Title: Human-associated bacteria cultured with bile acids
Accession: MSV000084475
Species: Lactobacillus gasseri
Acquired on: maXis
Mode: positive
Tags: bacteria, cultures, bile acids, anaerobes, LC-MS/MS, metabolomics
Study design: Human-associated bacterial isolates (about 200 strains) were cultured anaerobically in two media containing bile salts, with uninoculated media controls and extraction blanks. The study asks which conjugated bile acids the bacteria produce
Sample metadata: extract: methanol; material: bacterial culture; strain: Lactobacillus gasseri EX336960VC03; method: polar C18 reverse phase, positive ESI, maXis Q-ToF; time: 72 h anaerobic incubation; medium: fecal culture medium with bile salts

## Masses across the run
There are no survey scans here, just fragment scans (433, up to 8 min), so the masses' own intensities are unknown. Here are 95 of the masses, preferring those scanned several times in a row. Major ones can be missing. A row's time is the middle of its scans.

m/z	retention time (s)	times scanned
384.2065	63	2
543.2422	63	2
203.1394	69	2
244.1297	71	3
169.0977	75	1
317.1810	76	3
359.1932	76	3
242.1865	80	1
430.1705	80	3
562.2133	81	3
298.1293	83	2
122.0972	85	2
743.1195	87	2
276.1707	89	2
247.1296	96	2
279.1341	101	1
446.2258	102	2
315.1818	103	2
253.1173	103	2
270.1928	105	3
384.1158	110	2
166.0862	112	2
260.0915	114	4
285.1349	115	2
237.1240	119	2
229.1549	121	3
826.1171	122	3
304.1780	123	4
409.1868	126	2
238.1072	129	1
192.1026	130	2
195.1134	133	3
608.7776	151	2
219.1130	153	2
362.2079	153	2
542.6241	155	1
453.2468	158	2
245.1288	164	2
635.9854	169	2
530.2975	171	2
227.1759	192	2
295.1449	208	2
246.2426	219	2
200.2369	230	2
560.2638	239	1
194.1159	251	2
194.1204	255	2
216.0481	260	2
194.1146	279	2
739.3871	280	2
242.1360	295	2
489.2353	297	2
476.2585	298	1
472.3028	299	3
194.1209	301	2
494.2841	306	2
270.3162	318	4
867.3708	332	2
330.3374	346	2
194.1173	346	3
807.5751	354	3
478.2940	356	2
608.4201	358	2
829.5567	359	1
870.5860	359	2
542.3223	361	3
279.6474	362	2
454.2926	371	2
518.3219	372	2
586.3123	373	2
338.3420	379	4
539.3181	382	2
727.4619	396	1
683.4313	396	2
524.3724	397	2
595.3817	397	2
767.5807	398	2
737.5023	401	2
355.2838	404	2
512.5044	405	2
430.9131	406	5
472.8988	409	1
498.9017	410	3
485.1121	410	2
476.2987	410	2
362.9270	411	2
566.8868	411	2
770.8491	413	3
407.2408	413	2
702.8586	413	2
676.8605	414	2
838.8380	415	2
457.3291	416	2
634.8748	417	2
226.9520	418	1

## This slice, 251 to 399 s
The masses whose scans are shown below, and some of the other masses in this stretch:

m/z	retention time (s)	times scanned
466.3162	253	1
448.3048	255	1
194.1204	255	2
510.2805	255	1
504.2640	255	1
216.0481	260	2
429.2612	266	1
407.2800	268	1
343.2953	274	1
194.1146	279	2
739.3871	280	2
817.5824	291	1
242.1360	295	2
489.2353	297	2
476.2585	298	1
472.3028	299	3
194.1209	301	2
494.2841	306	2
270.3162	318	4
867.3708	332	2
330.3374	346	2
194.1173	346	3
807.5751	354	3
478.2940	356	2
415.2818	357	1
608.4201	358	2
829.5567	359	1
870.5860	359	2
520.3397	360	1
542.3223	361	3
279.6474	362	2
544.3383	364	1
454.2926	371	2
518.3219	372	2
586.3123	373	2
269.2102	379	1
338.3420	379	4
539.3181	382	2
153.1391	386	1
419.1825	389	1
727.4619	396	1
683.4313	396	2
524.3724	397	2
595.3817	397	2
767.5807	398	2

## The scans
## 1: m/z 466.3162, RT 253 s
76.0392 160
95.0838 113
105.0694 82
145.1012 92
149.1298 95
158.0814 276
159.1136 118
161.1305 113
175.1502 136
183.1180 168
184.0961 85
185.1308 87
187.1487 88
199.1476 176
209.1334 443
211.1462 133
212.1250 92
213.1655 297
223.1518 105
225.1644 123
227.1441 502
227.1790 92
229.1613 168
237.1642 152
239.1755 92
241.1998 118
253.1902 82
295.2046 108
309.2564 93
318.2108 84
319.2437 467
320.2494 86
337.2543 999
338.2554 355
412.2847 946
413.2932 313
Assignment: C26H43NO6, [M+H]+: glycocholic acid or an isomer (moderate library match). C(C)(CCC(=O)NCC(=O)O)C1CCC2C3C(O)CC4CC(O)CCC4(C)C3CC(O)C12C The isomer glycohyocholic acid (CC(CCC(=O)NCC(=O)O)C1CCC2C3C(O)C(O)C4CC(O)CCC4(C)C3CCC12C) fits about as well.
Annotated peaks: 76.0392 = C2H6NO2+; 105.0694 = C8H9+; 145.1012 = C11H13+; 158.0814 = C7H12NO3+; 187.1487 = C14H19+; 199.1476 = C15H19+; 209.1334 = C16H17+; 225.1644 = C17H21+; 227.1441 = C16H19O+; 227.1790 = C17H23+; 237.1642 = C18H21+; 319.2437 = C24H31+; 337.2543 = C24H33O+; 412.2847 = C26H38NO3+ (loss of 3 H2O)

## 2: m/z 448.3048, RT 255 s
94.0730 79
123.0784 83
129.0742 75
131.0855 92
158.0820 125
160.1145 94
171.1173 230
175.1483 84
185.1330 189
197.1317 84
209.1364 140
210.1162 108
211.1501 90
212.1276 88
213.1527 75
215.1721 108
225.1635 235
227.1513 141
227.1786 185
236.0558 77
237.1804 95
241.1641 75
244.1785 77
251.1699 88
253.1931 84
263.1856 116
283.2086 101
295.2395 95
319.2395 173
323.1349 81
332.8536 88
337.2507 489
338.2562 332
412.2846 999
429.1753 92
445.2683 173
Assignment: Ion formula C26H42NO5+; adduct and structure open. Estimated probability 0.99. Class: Steroids and steroid derivatives.
Annotated peaks: 131.0855 = C10H11+; 158.0820 = C7H12NO3+; 171.1173 = C13H15+; 175.1483 = C13H19+; 185.1330 = C14H17+; 197.1317 = C15H17+; 212.1276 = C11H18NO3+; 225.1635 = C17H21+; 227.1786 = C17H23+; 236.0558 = C11H10NO5+; 263.1856 = C13H27O5+ (loss of C13H15N); 412.2846 = C26H38NO3+ (loss of 2 H2O)

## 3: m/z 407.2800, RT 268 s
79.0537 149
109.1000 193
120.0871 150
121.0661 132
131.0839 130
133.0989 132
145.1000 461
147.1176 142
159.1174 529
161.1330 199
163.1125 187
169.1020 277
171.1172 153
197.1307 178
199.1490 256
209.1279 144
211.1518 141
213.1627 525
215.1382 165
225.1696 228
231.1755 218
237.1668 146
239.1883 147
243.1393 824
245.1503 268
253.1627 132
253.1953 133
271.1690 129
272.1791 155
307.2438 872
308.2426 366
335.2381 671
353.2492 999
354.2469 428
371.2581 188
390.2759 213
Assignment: Formula C24H38O5, ion [M+H]+. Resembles 3-alpha-7-beta-12-keto (CC(CCC(=O)O)C1CCC2C3C(O)CC4CC(O)CCC4(C)C3CC(=O)C12C) but not peak for peak; possibly an isomer. Class: Steroids and steroid derivatives.
Annotated peaks: 147.1176 = C11H15+; 159.1174 = C12H15+; 161.1330 = C12H17+; 163.1125 = C11H15O+; 169.1020 = C13H13+; 171.1172 = C13H15+; 199.1490 = C15H19+; 213.1627 = C16H21+ (loss of C8H18O5); 231.1755 = C16H23O+ (loss of C8H16O4); 307.2438 = C23H31+; 335.2381 = C24H31O+; 353.2492 = C24H33O2+ (loss of 3 H2O); 371.2581 = C24H35O3+ (loss of 2 H2O)

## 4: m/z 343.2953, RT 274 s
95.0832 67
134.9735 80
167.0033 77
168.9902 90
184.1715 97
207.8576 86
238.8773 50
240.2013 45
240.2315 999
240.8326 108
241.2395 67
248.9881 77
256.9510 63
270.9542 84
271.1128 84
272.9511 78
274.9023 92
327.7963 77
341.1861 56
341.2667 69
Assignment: Ion formula C19H39N2O3+; adduct and structure open. Estimated probability 0.92. Class: Carboxylic acids and derivatives.
Annotated peaks: 240.2315 = C15H30NO+ (loss of C4H9NO2)

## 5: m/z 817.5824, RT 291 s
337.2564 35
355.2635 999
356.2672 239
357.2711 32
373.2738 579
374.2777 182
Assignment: Ion formula C48H81O10+; adduct and structure open. Estimated probability 1.00. Class: Steroids and steroid derivatives.
Annotated peaks: 355.2635 = C24H35O2+; 373.2738 = C24H37O3+

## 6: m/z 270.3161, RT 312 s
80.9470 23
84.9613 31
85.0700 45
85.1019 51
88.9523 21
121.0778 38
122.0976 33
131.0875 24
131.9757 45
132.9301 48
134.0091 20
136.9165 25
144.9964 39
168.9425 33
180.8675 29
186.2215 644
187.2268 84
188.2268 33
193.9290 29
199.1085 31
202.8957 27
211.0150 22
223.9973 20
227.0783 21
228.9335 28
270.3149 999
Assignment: Ion formula C18H40N+; adduct and structure open. Estimated probability 1.00.
Annotated peaks: 85.1019 = C6H13+ (loss of C12H27N); 186.2215 = C12H28N+ (loss of C6H12); 270.3149 = C18H40N+ precursor

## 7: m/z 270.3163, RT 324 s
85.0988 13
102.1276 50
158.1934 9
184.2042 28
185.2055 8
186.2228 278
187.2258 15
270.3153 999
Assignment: Ion formula C18H40N+; adduct and structure open. Estimated probability 1.00. Class: Organonitrogen compounds.
Annotated peaks: 102.1276 = C6H16N+ (loss of C12H24); 186.2228 = C12H28N+ (loss of C6H12); 270.3153 = C18H40N+ precursor

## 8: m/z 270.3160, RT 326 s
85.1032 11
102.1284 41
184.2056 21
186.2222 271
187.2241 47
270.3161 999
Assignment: Ion formula C18H40N+; adduct and structure open. Estimated probability 1.00. Class: Organonitrogen compounds.
Annotated peaks: 102.1284 = C6H16N+ (loss of C12H24); 184.2056 = C12H26N+ (loss of C6H14); 186.2222 = C12H28N+ (loss of C6H12); 270.3161 = C18H40N+ precursor

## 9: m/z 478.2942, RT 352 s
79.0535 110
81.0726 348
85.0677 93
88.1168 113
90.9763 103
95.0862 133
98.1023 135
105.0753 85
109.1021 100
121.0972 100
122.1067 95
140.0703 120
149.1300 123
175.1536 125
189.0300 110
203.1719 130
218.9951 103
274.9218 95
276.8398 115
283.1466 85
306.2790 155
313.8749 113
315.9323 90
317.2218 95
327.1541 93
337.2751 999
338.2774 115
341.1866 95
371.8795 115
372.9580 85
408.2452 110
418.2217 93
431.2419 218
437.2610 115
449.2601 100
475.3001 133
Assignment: Fragments are those of a lysophosphatidylethanolamine. Mass fits LPE 18:2, C23H44NO7P, as [M+H]+. The chain is known only by its carbons and double bonds.
Annotated peaks: 79.0535 = C6H7+; 95.0862 = C7H11+; 109.1021 = C8H13+; 140.0703 = C7H10NO2+; 306.2790 = C20H36NO+ (loss of C3H9O6P); 337.2751 = C21H37O3+ (loss of C2H8NO4P); 431.2419 = C21H38NO6P+•

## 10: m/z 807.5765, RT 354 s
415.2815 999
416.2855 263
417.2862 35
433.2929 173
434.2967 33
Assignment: Ion formula C48H80NaO8+; adduct and structure open. Estimated probability 0.97. Class: Steroids and steroid derivatives.
Annotated peaks: 415.2815 = C24H40NaO4+

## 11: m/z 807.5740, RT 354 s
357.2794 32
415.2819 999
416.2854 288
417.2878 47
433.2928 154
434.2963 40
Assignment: Ion formula C48H80NaO8+; adduct and structure open. Estimated probability 0.97. Class: Steroids and steroid derivatives.
Annotated peaks: 415.2819 = C24H40NaO4+

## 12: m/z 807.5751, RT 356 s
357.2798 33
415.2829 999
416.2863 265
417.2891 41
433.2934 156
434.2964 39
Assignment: Ion formula C48H80NaO8+; adduct and structure open. Estimated probability 0.97. Class: Steroids and steroid derivatives.

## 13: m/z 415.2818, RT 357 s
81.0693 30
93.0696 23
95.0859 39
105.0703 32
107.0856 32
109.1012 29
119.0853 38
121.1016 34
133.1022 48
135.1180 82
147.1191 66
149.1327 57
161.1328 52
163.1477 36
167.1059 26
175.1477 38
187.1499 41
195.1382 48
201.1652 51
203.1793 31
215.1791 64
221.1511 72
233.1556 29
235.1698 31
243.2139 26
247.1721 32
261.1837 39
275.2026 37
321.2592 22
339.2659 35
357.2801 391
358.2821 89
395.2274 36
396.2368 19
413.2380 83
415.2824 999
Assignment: Ion formula C24H40NaO4+; adduct and structure open. May be an in-source fragment. Estimated probability 1.00.
Annotated peaks: 81.0693 = C6H9+; 93.0696 = C7H9+; 95.0859 = C7H11+; 105.0703 = C8H9+; 107.0856 = C8H11+; 109.1012 = C8H13+; 119.0853 = C9H11+; 121.1016 = C9H13+; 133.1022 = C10H13+; 149.1327 = C11H17+; 161.1328 = C12H17+; 163.1477 = C12H19+; 167.1059 = C10H15O2+; 175.1477 = C13H19+; 195.1382 = C12H19O2+; 203.1793 = C15H23+; 215.1791 = C16H23+; 221.1511 = C12H22NaO2+ (loss of C12H18O2); 235.1698 = C15H23O2+ (loss of C9H17NaO2); 321.2592 = C24H33+; 339.2659 = C22H36NaO+ (loss of C2H4O3); 357.2801 = C24H37O2+; 415.2824 = C24H40NaO4+ precursor

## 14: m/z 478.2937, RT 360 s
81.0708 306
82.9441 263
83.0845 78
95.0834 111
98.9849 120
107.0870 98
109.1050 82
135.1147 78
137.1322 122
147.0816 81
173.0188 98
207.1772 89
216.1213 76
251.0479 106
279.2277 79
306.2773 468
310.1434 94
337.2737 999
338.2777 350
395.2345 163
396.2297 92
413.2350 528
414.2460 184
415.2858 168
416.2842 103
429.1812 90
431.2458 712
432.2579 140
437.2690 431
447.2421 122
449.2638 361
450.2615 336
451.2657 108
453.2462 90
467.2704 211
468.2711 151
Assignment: Ion formula C23H45NO7P+; adduct and structure open. Estimated probability 0.98. Class: Glycerophospholipids.
Annotated peaks: 81.0708 = C6H9+; 98.9849 = H4O4P+; 137.1322 = C10H17+; 310.1434 = C12H25NO6P+ (loss of C11H20O); 337.2737 = C21H37O3+ (loss of C2H8NO4P); 395.2345 = C22H36O4P+; 396.2297 = C21H35NO4P+; 413.2350 = C21H36NO5P+•; 431.2458 = C21H38NO6P+•; 437.2690 = C21H42O7P+ (loss of C2H3N); 450.2615 = C21H41NO7P+ (loss of C2H4)

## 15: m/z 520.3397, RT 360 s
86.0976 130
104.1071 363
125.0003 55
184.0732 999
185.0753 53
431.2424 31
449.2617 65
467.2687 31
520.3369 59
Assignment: [M+H]+ of LPC 18:2, C26H50NO7P (rule-based lipid annotation). The chain is known only by its carbons and double bonds.
Annotated peaks: 104.1071 = C5H14NO+; 125.0003 = C2H6O4P+; 184.0732 = C5H15NO4P+; 520.3369 = C26H51NO7P+ precursor

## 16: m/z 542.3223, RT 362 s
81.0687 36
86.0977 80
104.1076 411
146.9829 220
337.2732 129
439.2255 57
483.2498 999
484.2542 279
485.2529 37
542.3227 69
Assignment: Elutes with scan 15, and together they fit one molecule, C26H50NO7P, as [M+H]+ there and [M+Na]+ here. That would make the ion C26H50NNaO7P+.
Annotated peaks: 104.1076 = C5H14NO+; 483.2498 = C23H41NaO7P+ (loss of C3H9N); 542.3227 = C26H50NNaO7P+ precursor

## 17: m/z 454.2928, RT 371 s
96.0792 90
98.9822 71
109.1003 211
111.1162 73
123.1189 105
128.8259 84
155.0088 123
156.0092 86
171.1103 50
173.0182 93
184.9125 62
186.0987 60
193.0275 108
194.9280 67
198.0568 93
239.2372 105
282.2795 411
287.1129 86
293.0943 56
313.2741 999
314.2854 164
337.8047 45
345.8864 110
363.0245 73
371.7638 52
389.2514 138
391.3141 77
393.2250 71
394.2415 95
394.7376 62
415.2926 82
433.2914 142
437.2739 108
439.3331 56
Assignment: LPE 16:0, C21H44NO7P, [M+H]+; lysophosphatidylethanolamine by its class-specific fragments.
Annotated peaks: 109.1003 = C8H13+; 111.1162 = C8H15+; 239.2372 = C16H31O+; 282.2795 = C18H36NO+ (loss of C3H9O6P); 313.2741 = C19H37O3+ (loss of C2H8NO4P)

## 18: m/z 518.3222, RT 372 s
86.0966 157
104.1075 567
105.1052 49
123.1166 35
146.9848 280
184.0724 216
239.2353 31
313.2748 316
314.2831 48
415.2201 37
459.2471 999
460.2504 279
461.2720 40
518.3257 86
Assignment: Level 3: C24H50NO7P | [M+Na]+ | LPC 16:0 or isomer.
Annotated peaks: 86.0966 = C5H12N+; 104.1075 = C5H14NO+; 146.9848 = C4H4O4P+; 313.2748 = C19H37O3+; 415.2201 = C19H37NaO6P+ (loss of C5H13NO); 459.2471 = C21H41NaO7P+ (loss of C3H9N); 518.3257 = C24H50NNaO7P+ precursor

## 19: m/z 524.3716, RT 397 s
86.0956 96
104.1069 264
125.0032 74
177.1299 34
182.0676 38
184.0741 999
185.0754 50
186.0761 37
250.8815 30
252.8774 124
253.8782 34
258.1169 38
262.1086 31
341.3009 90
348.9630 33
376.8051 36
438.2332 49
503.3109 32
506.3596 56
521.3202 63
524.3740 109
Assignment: [M+H]+ of LPC 18:0, C26H54NO7P (rule-based lipid annotation). Branching and the place of the chain on the backbone are not determined.
Annotated peaks: 86.0956 = C5H12N+; 104.1069 = C5H14NO+; 184.0741 = C5H15NO4P+; 506.3596 = C26H53NO6P+ (loss of H2O); 524.3740 = C26H55NO7P+ precursor

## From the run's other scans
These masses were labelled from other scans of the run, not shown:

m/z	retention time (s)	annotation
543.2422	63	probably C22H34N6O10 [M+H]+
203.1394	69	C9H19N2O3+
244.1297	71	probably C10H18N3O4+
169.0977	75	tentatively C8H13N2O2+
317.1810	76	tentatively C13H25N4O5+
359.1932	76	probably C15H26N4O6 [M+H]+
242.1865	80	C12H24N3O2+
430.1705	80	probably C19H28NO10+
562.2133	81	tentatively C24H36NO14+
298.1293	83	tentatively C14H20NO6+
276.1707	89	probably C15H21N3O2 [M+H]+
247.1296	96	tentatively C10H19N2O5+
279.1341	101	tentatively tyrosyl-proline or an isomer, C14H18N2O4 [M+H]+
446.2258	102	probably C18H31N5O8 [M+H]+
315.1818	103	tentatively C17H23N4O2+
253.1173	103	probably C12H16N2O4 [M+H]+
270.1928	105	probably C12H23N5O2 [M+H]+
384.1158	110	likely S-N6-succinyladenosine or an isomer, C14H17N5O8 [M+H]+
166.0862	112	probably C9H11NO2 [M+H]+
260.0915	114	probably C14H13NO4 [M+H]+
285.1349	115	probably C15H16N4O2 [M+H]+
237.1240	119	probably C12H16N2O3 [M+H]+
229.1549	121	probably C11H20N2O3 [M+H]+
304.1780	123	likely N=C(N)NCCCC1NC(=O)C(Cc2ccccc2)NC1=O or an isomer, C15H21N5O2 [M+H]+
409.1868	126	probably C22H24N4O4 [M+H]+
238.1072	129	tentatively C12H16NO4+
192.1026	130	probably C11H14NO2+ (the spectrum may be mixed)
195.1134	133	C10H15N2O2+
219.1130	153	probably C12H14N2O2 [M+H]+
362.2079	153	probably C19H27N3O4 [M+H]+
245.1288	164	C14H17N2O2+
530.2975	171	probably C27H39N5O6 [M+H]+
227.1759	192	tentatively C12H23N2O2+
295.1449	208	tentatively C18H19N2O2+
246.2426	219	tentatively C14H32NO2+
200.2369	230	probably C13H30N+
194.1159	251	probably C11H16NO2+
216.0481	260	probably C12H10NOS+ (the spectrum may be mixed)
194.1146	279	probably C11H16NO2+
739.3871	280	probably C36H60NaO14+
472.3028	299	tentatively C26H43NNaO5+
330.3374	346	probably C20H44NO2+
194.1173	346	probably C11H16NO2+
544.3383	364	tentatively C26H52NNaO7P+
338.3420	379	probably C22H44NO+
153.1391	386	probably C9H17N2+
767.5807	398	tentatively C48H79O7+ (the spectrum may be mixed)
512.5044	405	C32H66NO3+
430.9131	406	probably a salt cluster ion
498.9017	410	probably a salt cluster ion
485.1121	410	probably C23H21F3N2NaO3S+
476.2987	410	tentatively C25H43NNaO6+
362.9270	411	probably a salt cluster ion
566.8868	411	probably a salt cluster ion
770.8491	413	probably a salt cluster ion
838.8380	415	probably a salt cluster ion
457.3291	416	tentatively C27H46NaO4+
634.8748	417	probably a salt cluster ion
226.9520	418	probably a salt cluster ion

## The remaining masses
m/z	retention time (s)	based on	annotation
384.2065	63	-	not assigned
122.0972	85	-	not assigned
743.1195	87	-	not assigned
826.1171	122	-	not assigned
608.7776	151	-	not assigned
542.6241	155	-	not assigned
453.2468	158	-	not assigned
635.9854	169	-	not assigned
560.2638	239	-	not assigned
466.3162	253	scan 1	tentatively glycocholic acid or an isomer, C26H43NO6 [M+H]+
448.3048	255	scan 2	C26H42NO5+
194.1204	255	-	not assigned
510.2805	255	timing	probably [M+2Na-H]+ of the molecule that gives 466.3162 (tentatively glycocholic acid or an isomer)
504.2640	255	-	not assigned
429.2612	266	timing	probably [M+Na]+ of the molecule that gives 407.2800 (tentatively 3-alpha-7-beta-12-keto or an isomer)
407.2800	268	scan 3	tentatively 3-alpha-7-beta-12-keto or an isomer, C24H38O5 [M+H]+
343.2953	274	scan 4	C19H39N2O3+
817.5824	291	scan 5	C48H81O10+
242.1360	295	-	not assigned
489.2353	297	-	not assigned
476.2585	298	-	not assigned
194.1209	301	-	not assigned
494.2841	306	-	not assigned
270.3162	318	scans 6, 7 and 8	C18H40N+
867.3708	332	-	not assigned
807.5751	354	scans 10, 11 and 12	C48H80NaO8+
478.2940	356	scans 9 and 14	LPE 18:2, C23H44NO7P [M+H]+
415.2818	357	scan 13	C24H40NaO4+
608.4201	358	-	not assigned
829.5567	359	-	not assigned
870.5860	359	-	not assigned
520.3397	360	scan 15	LPC 18:2, C26H50NO7P [M+H]+
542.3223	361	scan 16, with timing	probably [M+Na]+ of the molecule that gives 520.3397 (LPC 18:2)
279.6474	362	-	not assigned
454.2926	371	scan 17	LPE 16:0, C21H44NO7P [M+H]+
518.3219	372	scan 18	tentatively LPC 16:0 or an isomer, C24H50NO7P [M+Na]+
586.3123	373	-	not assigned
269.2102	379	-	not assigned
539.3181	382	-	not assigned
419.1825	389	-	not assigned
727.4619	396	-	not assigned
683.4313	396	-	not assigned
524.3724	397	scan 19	LPC 18:0, C26H54NO7P [M+H]+
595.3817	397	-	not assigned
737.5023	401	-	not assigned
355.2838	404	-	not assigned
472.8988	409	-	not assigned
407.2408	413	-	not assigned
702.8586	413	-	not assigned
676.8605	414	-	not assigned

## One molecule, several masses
- At 253 s, 2 masses probably come from one molecule, tentatively glycocholic acid or an isomer (C26H43NO6): 466.3162 [M+H]+ and 510.2805 [M+2Na-H]+.
- At 268 s, 2 masses probably come from one molecule, tentatively 3-alpha-7-beta-12-keto or an isomer (C24H38O5): 407.2800 [M+H]+ and 429.2612 [M+Na]+.
- At 360 s, 2 masses probably come from one molecule, LPC 18:2 (C26H50NO7P): 520.3397 [M+H]+ and 542.3223 [M+Na]+.